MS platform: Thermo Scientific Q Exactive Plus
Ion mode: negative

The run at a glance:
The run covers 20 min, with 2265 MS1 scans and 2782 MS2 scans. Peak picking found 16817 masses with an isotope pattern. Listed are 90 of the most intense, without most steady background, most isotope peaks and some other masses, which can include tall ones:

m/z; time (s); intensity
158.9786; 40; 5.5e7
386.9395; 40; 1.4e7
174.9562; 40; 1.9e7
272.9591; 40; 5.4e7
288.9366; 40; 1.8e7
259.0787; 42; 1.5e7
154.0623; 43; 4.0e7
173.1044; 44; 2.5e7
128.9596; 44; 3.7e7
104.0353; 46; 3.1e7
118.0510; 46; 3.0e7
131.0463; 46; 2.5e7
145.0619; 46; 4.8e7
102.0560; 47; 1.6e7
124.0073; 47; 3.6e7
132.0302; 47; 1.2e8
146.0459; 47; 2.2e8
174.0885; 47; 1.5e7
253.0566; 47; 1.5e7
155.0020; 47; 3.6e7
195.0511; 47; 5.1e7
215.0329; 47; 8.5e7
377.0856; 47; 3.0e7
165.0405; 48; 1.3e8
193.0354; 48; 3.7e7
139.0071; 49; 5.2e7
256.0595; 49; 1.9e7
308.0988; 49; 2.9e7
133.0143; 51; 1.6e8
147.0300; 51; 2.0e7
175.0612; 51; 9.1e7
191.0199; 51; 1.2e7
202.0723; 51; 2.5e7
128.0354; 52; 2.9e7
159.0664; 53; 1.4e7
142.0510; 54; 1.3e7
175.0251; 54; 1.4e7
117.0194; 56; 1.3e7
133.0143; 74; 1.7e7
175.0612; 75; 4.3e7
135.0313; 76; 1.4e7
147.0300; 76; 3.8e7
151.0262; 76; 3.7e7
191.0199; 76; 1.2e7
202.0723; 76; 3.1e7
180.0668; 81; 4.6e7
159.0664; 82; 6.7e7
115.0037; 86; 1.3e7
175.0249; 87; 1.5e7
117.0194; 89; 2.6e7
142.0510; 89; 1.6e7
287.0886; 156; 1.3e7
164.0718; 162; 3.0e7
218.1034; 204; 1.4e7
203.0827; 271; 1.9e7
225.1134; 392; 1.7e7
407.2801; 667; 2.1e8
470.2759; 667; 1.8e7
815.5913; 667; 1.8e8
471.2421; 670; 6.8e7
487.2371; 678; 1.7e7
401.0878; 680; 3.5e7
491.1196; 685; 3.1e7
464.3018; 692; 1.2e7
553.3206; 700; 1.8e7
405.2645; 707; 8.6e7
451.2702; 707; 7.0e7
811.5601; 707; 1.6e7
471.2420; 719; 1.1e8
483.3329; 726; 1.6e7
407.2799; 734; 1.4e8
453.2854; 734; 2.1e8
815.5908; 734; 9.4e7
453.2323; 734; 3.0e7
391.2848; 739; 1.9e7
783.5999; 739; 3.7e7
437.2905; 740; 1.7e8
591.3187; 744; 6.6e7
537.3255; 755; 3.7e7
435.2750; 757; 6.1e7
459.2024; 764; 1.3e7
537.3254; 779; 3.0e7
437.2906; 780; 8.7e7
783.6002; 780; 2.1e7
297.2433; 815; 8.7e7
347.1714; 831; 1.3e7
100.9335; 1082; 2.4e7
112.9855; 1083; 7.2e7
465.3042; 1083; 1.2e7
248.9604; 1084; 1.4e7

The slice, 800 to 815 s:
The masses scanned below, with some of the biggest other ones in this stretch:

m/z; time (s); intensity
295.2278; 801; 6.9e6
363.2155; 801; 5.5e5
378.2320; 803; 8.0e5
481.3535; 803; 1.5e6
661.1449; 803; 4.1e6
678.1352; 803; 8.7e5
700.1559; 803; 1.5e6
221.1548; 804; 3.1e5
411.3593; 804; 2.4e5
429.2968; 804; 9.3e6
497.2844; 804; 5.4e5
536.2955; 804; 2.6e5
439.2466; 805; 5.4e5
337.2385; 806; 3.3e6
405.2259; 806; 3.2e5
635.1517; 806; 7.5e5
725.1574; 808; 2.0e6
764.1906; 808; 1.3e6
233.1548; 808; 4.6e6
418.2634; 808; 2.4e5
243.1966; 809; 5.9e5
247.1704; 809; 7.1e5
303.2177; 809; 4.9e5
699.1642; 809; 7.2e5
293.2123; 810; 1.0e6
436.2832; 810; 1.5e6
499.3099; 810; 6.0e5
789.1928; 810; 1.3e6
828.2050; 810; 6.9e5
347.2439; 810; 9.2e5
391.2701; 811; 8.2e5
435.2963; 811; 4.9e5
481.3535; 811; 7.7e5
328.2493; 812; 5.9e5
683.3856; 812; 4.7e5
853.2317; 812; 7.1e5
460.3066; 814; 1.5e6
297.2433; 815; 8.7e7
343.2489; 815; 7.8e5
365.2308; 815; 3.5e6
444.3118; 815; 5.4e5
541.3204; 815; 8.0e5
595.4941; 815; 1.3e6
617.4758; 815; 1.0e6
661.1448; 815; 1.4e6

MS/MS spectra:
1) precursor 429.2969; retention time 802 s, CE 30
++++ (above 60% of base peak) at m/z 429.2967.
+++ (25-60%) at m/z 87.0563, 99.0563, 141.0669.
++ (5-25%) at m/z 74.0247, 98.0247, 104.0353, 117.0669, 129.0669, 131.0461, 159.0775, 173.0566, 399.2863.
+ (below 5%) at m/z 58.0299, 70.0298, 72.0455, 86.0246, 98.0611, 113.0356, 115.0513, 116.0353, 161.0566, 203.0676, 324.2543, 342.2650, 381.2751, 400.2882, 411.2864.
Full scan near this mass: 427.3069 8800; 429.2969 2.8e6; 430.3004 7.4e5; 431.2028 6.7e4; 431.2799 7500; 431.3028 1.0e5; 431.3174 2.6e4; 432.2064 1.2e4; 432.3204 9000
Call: Composition C22H41N2O6-; not identified further. Estimated probability 1.00. Likely class: Carboxylic acids and derivatives.

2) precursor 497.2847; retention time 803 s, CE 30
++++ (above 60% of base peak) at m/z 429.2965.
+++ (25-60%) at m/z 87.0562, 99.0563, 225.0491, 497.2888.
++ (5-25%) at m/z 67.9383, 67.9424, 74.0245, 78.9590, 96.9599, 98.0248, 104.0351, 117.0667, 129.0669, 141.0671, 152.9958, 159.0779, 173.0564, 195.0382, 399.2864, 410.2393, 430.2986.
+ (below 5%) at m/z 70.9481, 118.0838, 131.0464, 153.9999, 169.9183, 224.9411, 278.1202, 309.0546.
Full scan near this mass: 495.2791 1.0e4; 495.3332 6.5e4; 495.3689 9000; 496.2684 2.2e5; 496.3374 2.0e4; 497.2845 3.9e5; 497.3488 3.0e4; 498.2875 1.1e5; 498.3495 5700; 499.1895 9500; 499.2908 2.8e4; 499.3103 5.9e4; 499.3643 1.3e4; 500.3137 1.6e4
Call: C23H42N2NaO8-; most likely C22H42N2O6 as [M-H+HCOONa]-. No structure assigned. This ion alone may not settle the call. Estimated probability 0.80.

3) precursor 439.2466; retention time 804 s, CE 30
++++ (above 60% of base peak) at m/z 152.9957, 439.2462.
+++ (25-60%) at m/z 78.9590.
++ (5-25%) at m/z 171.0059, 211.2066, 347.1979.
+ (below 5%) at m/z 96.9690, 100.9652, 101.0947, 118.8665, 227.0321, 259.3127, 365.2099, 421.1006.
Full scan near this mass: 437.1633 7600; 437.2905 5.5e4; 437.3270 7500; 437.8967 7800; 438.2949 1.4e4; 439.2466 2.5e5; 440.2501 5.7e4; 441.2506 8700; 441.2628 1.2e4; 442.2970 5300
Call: Tentatively the lipid LPG O-14:1 (C20H41O8P, [M-H]-). Estimated probability 0.68.

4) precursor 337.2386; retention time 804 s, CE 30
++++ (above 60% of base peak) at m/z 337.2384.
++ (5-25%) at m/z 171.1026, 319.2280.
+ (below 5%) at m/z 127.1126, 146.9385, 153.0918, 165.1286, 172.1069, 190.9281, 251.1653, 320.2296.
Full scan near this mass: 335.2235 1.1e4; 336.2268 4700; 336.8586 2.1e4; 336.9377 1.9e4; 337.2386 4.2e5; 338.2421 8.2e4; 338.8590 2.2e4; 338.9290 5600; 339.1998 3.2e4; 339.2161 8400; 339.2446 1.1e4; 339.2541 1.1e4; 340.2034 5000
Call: Composition C20H33O4-; not identified further. Estimated probability 1.00.

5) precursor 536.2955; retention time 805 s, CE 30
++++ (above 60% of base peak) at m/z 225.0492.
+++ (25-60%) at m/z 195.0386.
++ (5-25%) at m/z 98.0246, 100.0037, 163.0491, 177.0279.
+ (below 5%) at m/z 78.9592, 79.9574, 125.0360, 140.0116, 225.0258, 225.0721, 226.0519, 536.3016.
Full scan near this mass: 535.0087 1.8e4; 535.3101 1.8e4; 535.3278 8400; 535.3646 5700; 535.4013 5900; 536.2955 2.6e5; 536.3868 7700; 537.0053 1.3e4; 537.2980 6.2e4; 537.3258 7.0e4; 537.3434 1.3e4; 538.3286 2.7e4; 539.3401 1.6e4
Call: Candidate ion formulas, none certain: C20H47N3O11P-, score 0.34.

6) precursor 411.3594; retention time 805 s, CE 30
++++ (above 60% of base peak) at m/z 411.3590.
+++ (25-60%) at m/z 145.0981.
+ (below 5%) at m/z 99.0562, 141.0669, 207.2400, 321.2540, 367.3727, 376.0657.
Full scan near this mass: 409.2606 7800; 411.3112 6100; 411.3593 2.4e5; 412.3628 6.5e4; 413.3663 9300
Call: C24H47N2O3-; most likely C24H48N2O3 as [M-H]-. No structure assigned. Estimated probability 0.99. Likely class: Carboxylic acids and derivatives.
Structure candidates for C24H48N2O3 [M-H]-, most likely first:
- 2-amino-6-(octadecanoylamino)hexanoic acid, CCCCCCCCCCCCCCCCCC(=O)NCCCCC(N)C(=O)O, p=0.22
- Lys-C18:0, CCCCCCCCCCCCCCCCCC(=O)NC(CCCCN)C(=O)O, p=0.19
- none of these, p=0.59

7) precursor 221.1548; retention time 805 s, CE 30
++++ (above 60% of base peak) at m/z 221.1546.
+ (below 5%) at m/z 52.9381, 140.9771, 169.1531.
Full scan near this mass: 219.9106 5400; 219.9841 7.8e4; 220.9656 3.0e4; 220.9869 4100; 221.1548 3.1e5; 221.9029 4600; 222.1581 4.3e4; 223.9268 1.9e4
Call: Best ion formula, uncertain: C14H21O2-.

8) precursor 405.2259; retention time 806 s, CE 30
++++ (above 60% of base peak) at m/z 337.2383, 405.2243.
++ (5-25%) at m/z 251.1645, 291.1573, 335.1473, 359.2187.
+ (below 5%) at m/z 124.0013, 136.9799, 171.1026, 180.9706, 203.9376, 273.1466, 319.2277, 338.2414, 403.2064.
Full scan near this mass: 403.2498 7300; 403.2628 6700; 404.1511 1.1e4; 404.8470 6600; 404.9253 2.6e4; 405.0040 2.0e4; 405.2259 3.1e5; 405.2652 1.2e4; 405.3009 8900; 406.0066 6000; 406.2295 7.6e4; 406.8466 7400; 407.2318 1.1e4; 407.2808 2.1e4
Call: Composition C21H34NaO6-; not identified further. This ion alone may not settle the call. Estimated probability 0.94.

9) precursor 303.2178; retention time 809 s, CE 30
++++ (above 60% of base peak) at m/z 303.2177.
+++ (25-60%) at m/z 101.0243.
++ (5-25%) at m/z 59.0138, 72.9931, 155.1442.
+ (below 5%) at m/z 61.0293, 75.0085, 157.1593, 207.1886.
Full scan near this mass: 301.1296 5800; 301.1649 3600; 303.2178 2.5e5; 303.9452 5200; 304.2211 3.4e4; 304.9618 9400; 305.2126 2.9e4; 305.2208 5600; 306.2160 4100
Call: C16H31O5-; most likely C16H32O5 as [M-H]-. No structure assigned. Estimated probability 1.00. Likely class: Carboxylic acids and derivatives.
Structure candidates for C16H32O5 [M-H]-, most likely first:
- 2-[2-(2-decoxyethoxy)ethoxy]acetic acid, CCCCCCCCCCOCCOCCOCC(=O)O (in silico), p=0.19
- 2-(1-decoxy-3-methoxypropan-2-yl)oxyacetic acid, CCCCCCCCCCOCC(COC)OCC(=O)O, p=0.03
- CCCCCC(CCC)COCCOCCOCC(=O)O (in silico), p=0.03
- none of these, p=0.75

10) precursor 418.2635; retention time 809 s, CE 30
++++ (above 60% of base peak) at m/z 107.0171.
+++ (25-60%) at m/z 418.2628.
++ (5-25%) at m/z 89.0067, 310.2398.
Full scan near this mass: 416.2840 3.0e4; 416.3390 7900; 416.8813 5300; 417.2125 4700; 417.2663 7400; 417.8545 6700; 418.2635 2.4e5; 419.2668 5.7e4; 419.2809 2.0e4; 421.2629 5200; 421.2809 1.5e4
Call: Candidate ion formulas, none certain: C21H40NO5S-, score 0.48.

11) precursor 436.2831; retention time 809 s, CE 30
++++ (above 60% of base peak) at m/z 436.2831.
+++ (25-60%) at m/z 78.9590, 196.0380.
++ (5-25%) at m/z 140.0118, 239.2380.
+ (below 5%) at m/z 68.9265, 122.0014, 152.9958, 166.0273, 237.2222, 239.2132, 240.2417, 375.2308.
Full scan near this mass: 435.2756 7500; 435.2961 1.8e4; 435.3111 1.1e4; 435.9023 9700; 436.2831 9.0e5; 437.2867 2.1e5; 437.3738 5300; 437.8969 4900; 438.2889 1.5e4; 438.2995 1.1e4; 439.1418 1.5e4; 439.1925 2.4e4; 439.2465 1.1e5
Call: Composition C21H43NO6P-; not identified further. Estimated probability 1.00. Likely class: Glycerophospholipids.

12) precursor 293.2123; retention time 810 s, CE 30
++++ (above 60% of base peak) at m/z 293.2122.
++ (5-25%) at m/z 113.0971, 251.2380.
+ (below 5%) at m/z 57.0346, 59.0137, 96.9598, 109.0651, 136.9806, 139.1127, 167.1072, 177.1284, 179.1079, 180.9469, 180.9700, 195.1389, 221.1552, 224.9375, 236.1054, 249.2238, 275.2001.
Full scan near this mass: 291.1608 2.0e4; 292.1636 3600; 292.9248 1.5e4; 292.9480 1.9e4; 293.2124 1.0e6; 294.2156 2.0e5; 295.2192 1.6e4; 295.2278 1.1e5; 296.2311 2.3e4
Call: Likely the lipid FA 18:3;O (C18H30O3, [M-H]-). Estimated probability 0.83.

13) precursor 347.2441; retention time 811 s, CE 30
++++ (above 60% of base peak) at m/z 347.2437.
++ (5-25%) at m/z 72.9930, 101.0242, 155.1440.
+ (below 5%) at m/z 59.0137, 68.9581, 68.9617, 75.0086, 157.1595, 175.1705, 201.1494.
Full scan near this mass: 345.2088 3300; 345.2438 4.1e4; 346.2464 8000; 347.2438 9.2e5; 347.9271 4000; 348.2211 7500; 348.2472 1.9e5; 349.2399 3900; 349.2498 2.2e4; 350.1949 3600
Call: [M-H]- of C18H36O6; probably 2-[2-[2-(2-decoxyethoxy)ethoxy]ethoxy]acetic acid, CCCCCCCCCCOCCOCCOCCOCC(=O)O or a near isomer. Estimated probability 0.71. Likely class: Carboxylic acids and derivatives.

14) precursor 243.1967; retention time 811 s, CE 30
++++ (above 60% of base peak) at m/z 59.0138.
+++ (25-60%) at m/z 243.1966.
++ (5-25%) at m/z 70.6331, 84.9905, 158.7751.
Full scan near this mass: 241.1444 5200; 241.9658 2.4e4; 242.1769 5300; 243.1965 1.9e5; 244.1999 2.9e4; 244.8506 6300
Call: C14H27O3-; most likely C14H28O3 as [M-H]-. No structure assigned. Estimated probability 0.97.
Structure candidates for C14H28O3 [M-H]-, most likely first:
- hydroxytetradecanoate, CCCCCCCCCCCC(O)CC(=O)O, p=0.21
- none of these, p=0.79

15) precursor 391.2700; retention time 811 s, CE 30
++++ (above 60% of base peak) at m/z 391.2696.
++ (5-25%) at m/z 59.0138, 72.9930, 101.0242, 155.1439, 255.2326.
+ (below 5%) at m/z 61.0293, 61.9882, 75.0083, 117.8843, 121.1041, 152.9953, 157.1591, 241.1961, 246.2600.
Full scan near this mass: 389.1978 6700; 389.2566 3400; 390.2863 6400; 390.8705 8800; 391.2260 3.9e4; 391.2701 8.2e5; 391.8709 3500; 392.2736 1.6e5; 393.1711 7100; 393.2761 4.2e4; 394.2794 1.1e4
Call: Composition C20H39O7-; not identified further. Estimated probability 0.99. Likely class: Carboxylic acids and derivatives.

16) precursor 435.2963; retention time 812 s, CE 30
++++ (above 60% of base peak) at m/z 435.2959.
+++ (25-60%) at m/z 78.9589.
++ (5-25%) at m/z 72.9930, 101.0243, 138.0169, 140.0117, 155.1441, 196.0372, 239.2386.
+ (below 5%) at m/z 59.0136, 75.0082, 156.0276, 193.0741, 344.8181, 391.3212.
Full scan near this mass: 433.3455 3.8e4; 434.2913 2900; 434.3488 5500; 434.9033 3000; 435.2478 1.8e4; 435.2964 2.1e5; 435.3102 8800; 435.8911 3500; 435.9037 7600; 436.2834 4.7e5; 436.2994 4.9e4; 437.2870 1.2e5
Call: Unknown.

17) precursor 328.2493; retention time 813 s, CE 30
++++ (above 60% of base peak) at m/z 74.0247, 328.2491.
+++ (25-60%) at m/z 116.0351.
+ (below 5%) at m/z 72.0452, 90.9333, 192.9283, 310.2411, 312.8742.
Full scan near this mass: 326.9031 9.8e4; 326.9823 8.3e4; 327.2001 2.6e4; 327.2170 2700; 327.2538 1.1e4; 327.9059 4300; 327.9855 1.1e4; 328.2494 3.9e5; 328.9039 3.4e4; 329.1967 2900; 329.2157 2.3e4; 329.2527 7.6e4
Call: [M-H]- of C18H35NO4; probably 3-hydroxyhexadecanoyl glycine, CCCCCCCCCCCCCC(O)CC(=O)NCC(=O)O or a near isomer. Estimated probability 0.85. Likely class: Carboxylic acids and derivatives.

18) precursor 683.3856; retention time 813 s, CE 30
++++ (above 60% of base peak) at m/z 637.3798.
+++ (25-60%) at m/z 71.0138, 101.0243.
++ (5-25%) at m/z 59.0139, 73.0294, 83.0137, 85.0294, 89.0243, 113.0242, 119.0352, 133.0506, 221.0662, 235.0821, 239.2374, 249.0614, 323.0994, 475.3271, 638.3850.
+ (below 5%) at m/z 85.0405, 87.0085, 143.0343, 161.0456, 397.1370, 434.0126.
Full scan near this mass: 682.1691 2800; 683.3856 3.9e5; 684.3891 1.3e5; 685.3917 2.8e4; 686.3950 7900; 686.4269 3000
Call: Composition C32H59O15-; not identified further. Estimated probability 0.93.

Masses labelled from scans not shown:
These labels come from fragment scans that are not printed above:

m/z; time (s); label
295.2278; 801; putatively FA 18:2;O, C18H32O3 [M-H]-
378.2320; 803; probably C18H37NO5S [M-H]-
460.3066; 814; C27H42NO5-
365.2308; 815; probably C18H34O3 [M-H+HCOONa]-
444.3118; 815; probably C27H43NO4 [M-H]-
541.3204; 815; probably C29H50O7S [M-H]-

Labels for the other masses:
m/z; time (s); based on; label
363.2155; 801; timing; probably [M-H+HCOONa]- of the molecule that gives 295.2278 (putatively FA 18:2;O)
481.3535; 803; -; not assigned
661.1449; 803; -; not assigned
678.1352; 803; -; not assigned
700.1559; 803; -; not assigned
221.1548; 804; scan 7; tentatively C14H21O2-
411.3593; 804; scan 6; probably C24H48N2O3 [M-H]-
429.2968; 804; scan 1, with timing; probably [M-H]- of the molecule that gives 497.2844 (C22H42N2O6)
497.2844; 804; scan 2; probably C22H42N2O6 [M-H+HCOONa]-
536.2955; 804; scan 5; not assigned
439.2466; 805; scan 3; tentatively LPG O-14:1, C20H41O8P [M-H]-
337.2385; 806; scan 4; C20H33O4-
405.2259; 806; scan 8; probably C21H34NaO6-
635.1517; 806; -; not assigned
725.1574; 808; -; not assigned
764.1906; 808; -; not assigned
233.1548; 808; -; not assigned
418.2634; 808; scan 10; not assigned
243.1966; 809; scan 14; probably C14H28O3 [M-H]-
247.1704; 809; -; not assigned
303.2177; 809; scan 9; probably C16H32O5 [M-H]-
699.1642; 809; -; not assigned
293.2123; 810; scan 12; likely FA 18:3;O, C18H30O3 [M-H]-
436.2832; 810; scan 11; C21H43NO6P-
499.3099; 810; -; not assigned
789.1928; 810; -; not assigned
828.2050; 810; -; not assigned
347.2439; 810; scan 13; likely 2-[2-[2-(2-decoxyethoxy)ethoxy]ethoxy]acetic acid or an isomer, C18H36O6 [M-H]-, usually a lab contaminant
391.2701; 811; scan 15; C20H39O7-
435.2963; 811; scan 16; not assigned
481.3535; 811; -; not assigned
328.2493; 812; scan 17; likely 3-hydroxyhexadecanoyl glycine or an isomer, C18H35NO4 [M-H]-
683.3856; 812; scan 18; C32H59O15-
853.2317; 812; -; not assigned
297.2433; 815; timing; probably [M-H]- of the molecule that gives 365.2308 (C18H34O3)
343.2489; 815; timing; probably [M+HCOO]- of the molecule that gives 365.2308 (C18H34O3)
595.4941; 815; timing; probably [2M-H]- of the molecule that gives 365.2308 (C18H34O3)
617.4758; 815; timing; probably [2M+Na-2H]- of the molecule that gives 365.2308 (C18H34O3)
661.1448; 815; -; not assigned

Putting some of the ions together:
- At 801 s, 2 masses probably come from one molecule, putatively FA 18:2;O (C18H32O3): 295.2278 [M-H]- and 363.2155 [M-H+HCOONa]-.
- At 804 s, 2 masses probably come from one molecule, C22H42N2O6: 497.2844 [M-H+HCOONa]- and 429.2968 [M-H]-.
- At 815 s, 5 masses probably come from one molecule, C18H34O3: 365.2308 [M-H+HCOONa]-, 297.2433 [M-H]-, 343.2489 [M+HCOO]-, 595.4941 [2M-H]- and 617.4758 [2M+Na-2H]-.